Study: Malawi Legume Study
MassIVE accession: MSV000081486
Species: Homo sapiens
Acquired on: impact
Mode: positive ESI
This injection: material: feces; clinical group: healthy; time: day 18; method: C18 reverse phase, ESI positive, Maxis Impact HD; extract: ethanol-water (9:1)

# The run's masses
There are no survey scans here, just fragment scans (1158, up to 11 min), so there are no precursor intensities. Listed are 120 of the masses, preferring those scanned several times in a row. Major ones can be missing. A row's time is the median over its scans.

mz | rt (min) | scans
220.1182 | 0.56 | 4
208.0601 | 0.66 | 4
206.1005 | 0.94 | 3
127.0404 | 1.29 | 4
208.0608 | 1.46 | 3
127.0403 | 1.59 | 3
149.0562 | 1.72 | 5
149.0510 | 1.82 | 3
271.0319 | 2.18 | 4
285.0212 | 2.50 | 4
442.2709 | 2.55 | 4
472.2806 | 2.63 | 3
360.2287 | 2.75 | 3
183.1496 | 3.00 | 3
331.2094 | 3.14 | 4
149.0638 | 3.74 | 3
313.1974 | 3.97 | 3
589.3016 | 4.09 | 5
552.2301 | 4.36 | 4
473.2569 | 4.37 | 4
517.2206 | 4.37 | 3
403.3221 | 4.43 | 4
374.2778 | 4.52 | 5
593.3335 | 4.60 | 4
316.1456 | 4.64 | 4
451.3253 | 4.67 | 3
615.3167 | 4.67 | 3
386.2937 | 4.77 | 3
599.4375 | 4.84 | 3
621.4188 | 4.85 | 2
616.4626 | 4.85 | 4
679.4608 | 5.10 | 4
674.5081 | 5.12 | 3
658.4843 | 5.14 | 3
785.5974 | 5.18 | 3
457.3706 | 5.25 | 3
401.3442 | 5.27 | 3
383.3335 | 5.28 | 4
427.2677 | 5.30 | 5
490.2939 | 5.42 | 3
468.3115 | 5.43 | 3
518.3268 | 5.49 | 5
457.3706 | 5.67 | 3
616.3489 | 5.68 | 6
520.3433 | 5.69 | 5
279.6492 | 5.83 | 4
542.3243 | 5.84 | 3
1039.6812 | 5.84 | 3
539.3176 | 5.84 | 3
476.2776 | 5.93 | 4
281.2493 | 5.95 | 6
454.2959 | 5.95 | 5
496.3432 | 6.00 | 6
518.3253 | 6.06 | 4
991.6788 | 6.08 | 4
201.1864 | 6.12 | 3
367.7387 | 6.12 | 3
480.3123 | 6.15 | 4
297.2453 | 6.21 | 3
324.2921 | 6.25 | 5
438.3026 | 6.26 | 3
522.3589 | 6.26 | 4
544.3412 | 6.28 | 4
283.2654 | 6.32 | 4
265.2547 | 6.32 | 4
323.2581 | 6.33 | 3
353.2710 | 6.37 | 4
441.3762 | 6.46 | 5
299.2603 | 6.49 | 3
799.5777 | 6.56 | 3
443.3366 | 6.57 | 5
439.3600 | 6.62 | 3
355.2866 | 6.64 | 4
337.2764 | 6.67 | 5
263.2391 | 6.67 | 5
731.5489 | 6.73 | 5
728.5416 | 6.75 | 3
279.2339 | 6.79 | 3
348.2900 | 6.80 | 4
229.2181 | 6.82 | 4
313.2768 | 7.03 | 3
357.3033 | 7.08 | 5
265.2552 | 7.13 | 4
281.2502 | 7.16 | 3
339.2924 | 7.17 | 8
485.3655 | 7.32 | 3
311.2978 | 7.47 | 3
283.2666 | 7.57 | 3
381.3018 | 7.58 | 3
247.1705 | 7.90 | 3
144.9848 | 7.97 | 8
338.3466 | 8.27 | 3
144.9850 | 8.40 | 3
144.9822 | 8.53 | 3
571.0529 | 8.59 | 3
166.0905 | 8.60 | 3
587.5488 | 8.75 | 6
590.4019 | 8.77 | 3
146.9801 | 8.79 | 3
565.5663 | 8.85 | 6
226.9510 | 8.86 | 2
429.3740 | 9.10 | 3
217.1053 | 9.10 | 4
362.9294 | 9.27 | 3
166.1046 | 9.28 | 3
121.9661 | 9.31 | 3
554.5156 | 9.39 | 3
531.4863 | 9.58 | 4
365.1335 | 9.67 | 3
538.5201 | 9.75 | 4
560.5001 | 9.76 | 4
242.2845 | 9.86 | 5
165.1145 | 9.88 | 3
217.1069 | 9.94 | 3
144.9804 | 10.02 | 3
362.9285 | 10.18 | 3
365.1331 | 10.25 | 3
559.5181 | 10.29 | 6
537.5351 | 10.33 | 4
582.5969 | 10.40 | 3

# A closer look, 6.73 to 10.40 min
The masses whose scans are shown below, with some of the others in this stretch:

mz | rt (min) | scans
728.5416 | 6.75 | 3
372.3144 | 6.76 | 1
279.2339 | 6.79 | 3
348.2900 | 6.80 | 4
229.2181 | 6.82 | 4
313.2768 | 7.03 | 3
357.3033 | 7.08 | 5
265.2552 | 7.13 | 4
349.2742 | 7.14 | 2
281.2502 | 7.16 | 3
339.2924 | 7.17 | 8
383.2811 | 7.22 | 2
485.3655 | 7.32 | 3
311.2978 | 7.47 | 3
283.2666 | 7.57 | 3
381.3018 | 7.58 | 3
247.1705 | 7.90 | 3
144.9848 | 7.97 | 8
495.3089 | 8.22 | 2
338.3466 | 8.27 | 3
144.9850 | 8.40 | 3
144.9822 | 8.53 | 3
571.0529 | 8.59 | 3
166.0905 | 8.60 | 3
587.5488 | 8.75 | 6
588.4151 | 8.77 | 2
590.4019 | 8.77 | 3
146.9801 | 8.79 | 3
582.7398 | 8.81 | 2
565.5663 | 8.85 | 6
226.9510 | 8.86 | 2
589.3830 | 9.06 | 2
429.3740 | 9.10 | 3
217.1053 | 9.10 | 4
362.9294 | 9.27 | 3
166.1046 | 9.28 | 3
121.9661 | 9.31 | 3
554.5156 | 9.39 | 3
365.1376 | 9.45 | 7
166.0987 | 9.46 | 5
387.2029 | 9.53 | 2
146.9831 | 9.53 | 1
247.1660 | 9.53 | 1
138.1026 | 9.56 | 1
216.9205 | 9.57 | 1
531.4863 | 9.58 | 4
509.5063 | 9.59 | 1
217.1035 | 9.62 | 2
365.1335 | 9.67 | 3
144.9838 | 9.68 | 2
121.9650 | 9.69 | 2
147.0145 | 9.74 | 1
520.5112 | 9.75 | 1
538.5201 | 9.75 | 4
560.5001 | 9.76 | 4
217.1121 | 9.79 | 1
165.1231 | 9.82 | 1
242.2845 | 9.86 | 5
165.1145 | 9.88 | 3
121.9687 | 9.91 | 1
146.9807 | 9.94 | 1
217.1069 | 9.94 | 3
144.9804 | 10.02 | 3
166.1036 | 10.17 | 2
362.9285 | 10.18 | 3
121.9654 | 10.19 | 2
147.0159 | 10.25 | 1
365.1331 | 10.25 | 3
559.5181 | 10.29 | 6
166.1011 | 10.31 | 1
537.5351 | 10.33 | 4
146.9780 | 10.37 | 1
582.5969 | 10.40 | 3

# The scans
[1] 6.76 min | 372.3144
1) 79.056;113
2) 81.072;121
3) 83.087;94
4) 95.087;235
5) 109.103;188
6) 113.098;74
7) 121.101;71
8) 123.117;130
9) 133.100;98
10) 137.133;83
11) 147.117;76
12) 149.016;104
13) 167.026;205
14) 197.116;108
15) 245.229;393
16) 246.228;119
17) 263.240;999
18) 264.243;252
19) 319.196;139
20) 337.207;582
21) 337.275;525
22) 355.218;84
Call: Neutral losses: H2O + NH3 to 337.275. C21H42NO4+; most likely C21H38O4 as [M+NH4]+. No structure assigned. Estimated probability 0.94.

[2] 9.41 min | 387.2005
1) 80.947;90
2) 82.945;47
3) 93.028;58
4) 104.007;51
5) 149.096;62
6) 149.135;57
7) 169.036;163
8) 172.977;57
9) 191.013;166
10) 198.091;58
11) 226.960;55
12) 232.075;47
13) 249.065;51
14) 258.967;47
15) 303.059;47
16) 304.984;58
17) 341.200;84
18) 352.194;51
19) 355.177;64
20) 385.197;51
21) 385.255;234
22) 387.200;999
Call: Neutral losses: CH4O to 355.177. Fragments with one fitting formula: 149.135 C11H17+.

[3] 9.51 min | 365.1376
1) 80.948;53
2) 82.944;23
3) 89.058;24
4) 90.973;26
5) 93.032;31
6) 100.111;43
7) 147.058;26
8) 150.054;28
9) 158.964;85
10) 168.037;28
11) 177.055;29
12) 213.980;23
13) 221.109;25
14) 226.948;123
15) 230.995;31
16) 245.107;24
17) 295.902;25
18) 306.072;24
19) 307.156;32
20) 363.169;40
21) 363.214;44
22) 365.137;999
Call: Ion formula probably C20H22NaO5+. A better scan would help confirm this.

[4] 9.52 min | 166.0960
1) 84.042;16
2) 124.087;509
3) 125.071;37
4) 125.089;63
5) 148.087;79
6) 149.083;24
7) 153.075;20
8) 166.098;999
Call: Ion formula probably C10H13O2+. The selected precursor is its M+1 isotope peak. Estimated probability 0.71.

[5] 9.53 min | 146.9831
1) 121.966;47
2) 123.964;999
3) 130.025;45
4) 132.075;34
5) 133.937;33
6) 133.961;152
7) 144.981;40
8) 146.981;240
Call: Likely inorganic or metal-containing ion. Estimated probability 0.80.

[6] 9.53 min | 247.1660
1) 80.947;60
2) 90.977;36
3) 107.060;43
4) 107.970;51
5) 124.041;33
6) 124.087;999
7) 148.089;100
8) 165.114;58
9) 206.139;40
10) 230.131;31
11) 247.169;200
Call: Fragments: 165.114 C8H13N4+, 148.089 C8H10N3+, 124.087 C6H10N3+. Ion formula probably C12H19N6+. Estimated probability 0.85.

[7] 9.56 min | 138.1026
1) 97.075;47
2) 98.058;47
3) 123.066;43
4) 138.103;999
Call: Ion formula probably C7H12N3+.

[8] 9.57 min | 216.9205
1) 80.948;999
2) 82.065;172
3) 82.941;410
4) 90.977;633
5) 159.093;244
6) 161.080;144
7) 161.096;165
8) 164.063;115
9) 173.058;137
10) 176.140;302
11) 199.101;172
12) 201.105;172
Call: Ion formula probably C5H4Cl3O3+. A better scan would help confirm this.

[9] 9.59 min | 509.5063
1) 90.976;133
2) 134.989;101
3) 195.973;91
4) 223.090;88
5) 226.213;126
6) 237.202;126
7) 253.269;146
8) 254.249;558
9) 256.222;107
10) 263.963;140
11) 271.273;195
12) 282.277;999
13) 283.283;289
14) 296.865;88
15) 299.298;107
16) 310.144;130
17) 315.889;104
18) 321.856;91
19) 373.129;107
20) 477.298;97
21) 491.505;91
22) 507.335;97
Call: C32H65N2O2+; most likely C32H64N2O2 as [M+H]+. No structure assigned. A better scan would help confirm this. Estimated probability 0.88.
Chance of each structure for C32H64N2O2 [M+H]+:
- N-[2-(tetradecanoylamino)ethyl]hexadecanamide, CCCCCCCCCCCCCCCC(=O)NCCNC(=O)CCCCCCCCCCCCC 45%
- not listed 55%

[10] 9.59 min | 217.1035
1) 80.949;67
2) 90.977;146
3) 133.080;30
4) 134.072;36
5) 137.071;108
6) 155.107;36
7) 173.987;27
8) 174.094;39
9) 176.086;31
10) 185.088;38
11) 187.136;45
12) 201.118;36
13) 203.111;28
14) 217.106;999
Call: Likely inorganic or metal-containing ion. A better scan would help confirm this. Estimated probability 0.71.

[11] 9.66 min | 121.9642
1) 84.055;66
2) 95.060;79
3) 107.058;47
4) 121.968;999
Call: Likely inorganic or metal-containing ion. A better scan would help confirm this. Estimated probability 0.71.

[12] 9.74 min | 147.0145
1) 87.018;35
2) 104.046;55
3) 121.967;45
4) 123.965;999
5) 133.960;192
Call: Likely inorganic or metal-containing ion. A better scan would help confirm this. Estimated probability 0.65.

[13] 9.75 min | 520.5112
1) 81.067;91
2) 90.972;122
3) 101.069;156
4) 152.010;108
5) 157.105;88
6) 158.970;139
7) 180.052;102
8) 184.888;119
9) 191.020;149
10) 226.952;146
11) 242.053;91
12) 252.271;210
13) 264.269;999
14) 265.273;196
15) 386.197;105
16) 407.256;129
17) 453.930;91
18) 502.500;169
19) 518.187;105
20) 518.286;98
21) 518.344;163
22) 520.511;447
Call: Neutral losses: H2O to 502.500. Ion formula C34H66NO2+; adduct and structure open.

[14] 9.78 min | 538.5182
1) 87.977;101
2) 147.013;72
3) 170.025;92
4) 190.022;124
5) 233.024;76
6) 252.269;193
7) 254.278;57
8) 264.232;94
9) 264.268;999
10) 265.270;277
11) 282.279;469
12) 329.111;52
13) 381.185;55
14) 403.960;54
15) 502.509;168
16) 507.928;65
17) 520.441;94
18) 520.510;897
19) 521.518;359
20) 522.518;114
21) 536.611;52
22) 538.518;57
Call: Fragments: 520.510 C34H66NO2+, 264.268 C18H34N+. Level 3: C34H67NO3 | [M+H]+ | Cer 18:1;O2/16:0 or isomer.

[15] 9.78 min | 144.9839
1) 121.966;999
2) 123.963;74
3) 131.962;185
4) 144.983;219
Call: Ion formula probably C5H2N2NaS+. A better scan would help confirm this. Some main peaks are unassigned, so the spectrum may be mixed.

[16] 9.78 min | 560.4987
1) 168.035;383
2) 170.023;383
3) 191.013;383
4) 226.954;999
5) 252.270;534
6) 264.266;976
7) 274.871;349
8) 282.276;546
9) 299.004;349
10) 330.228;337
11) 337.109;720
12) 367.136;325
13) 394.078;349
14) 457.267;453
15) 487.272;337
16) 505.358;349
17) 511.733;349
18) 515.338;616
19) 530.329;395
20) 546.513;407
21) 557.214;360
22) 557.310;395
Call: Appears at about the same time as scan 14, and together they fit one molecule, C34H67NO3, as [M+H]+ there and [M+Na]+ here. So this ion is probably C34H67NNaO3+.

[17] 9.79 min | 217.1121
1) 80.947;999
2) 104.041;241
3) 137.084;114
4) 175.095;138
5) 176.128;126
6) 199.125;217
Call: Likely inorganic or metal-containing ion. A better scan would help confirm this. Estimated probability 0.64.

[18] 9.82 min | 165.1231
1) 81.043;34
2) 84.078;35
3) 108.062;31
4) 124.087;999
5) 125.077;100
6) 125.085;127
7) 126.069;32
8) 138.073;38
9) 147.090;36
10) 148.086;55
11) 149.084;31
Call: Ion formula probably C9H14N3+. The selected precursor is its M+1 isotope peak. Estimated probability 0.53.

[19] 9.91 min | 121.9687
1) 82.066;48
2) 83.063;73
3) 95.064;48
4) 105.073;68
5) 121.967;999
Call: Likely inorganic or metal-containing ion. A better scan would help confirm this. Estimated probability 0.77.

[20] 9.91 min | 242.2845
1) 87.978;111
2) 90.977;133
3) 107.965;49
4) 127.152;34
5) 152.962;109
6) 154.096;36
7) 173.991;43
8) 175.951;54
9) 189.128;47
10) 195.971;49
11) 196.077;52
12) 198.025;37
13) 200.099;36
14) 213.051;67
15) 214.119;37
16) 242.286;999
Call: Ion formula probably C16H36N+. A better scan would help confirm this.

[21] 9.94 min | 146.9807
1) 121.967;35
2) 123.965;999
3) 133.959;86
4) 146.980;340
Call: Likely inorganic or metal-containing ion. Estimated probability 0.80.

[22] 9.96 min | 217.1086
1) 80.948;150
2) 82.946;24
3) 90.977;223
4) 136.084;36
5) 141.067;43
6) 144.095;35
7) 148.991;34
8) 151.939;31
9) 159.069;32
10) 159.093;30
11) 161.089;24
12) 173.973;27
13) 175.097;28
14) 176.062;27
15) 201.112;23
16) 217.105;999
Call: Likely inorganic or metal-containing ion. Estimated probability 0.80.

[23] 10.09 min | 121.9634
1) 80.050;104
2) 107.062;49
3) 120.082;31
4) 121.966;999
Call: Likely inorganic or metal-containing ion. A better scan would help confirm this. Estimated probability 0.72.

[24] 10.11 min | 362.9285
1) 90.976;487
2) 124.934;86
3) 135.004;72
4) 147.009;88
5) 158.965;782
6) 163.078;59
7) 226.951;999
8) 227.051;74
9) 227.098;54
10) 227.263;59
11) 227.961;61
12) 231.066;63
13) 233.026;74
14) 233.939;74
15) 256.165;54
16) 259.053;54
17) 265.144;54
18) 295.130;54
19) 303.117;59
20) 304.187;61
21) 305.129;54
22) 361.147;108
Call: Likely salt cluster ion. Estimated probability 0.80.

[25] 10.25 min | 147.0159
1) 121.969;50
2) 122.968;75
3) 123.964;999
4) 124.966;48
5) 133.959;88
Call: Likely inorganic or metal-containing ion. A better scan would help confirm this. Estimated probability 0.57.

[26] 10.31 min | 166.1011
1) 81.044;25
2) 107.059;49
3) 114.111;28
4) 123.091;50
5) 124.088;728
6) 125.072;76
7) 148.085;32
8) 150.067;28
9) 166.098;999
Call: Ion formula probably C8H12N3O+. Estimated probability 0.59.
Chance of each structure for C8H11N3O [M+H]+:
- CC(=O)Nc1ccc(C)c(N)n1 (in silico) 4%
- CC(=O)Nc1nc(N)ccc1C (in silico) 3%
- CC(=O)Nc1cc(C)cc(N)n1 (in silico) 3%
- not listed 90%

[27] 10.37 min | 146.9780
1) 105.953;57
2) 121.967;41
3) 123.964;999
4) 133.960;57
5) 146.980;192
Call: Likely inorganic or metal-containing ion. Estimated probability 0.80.

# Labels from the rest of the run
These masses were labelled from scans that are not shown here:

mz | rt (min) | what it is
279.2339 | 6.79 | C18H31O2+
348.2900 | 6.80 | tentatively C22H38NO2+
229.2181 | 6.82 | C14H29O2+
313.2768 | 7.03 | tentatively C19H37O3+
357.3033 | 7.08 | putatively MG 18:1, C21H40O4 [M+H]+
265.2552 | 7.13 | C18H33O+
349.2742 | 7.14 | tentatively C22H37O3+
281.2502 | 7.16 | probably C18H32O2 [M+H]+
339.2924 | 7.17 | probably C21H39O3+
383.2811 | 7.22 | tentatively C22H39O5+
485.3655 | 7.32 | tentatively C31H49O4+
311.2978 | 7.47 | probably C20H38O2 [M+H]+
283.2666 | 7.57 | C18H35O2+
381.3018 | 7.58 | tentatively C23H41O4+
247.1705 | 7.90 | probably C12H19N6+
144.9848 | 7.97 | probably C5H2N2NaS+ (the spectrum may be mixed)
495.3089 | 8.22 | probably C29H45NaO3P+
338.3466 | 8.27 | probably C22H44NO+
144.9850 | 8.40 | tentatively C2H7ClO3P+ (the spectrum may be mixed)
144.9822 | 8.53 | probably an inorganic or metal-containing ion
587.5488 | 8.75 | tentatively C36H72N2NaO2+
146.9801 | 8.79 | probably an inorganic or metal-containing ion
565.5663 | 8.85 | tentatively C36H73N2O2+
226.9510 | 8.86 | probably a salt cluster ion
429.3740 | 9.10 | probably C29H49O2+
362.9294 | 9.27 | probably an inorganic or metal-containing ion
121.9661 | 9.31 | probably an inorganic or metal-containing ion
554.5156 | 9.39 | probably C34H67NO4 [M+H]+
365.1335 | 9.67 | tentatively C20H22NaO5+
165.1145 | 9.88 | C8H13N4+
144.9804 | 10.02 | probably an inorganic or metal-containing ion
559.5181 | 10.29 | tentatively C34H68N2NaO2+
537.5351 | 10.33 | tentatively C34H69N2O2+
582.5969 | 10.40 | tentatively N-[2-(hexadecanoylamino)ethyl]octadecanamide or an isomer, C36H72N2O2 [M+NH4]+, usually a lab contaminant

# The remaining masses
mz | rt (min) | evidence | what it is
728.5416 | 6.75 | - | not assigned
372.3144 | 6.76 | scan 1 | probably C21H38O4 [M+NH4]+
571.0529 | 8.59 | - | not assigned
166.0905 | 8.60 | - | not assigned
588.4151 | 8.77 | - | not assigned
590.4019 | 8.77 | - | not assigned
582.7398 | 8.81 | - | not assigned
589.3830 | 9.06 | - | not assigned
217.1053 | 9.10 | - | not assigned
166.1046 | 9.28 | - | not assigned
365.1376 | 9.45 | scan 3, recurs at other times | tentatively C20H22NaO5+ (perhaps background, or a peak's tail)
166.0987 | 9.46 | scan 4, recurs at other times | perhaps an isotope peak of C10H13O2+ (perhaps background, or a peak's tail)
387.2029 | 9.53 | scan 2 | not assigned
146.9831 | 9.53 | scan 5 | probably an inorganic or metal-containing ion
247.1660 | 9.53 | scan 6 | tentatively C12H19N6+
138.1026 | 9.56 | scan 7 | tentatively C7H12N3+
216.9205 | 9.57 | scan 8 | tentatively C5H4Cl3O3+
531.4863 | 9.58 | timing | probably [M+Na]+ of the molecule that gives 509.5063 (C32H64N2O2)
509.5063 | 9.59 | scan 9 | probably C32H64N2O2 [M+H]+
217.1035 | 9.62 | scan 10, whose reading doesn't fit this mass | not assigned
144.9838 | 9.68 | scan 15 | tentatively C5H2N2NaS+ (the spectrum may be mixed)
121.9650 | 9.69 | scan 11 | probably an inorganic or metal-containing ion
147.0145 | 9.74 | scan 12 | probably an inorganic or metal-containing ion
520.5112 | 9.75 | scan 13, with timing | probably [M+H-H2O]+ of the molecule that gives 538.5201 (tentatively Cer 18:1;O2/16:0 or an isomer)
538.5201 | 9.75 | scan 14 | tentatively Cer 18:1;O2/16:0 or an isomer, C34H67NO3 [M+H]+
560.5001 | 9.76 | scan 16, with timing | probably [M+Na]+ of the molecule that gives 538.5201 (tentatively Cer 18:1;O2/16:0 or an isomer)
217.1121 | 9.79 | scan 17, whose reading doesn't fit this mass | not assigned
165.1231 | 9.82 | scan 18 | perhaps an isotope peak of C9H14N3+
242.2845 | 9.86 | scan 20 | tentatively C16H36N+
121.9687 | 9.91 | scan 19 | probably an inorganic or metal-containing ion
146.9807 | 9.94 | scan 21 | probably an inorganic or metal-containing ion
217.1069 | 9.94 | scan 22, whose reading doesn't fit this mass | not assigned
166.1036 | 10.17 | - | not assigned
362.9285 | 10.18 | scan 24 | probably a salt cluster ion
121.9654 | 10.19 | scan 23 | probably an inorganic or metal-containing ion
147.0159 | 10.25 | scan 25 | probably an inorganic or metal-containing ion
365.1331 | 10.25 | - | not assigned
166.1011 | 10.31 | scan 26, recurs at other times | tentatively C8H12N3O+ (perhaps background, or a peak's tail)
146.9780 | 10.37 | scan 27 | probably an inorganic or metal-containing ion

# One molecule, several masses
- At 9.59 min, 2 masses probably come from one molecule, C32H64N2O2: 509.5063 [M+H]+ and 531.4863 [M+Na]+.
- At 9.75 min, 3 masses probably come from one molecule, tentatively Cer 18:1;O2/16:0 or an isomer (C34H67NO3): 538.5201 [M+H]+, 560.5001 [M+Na]+ and 520.5112 [M+H-H2O]+.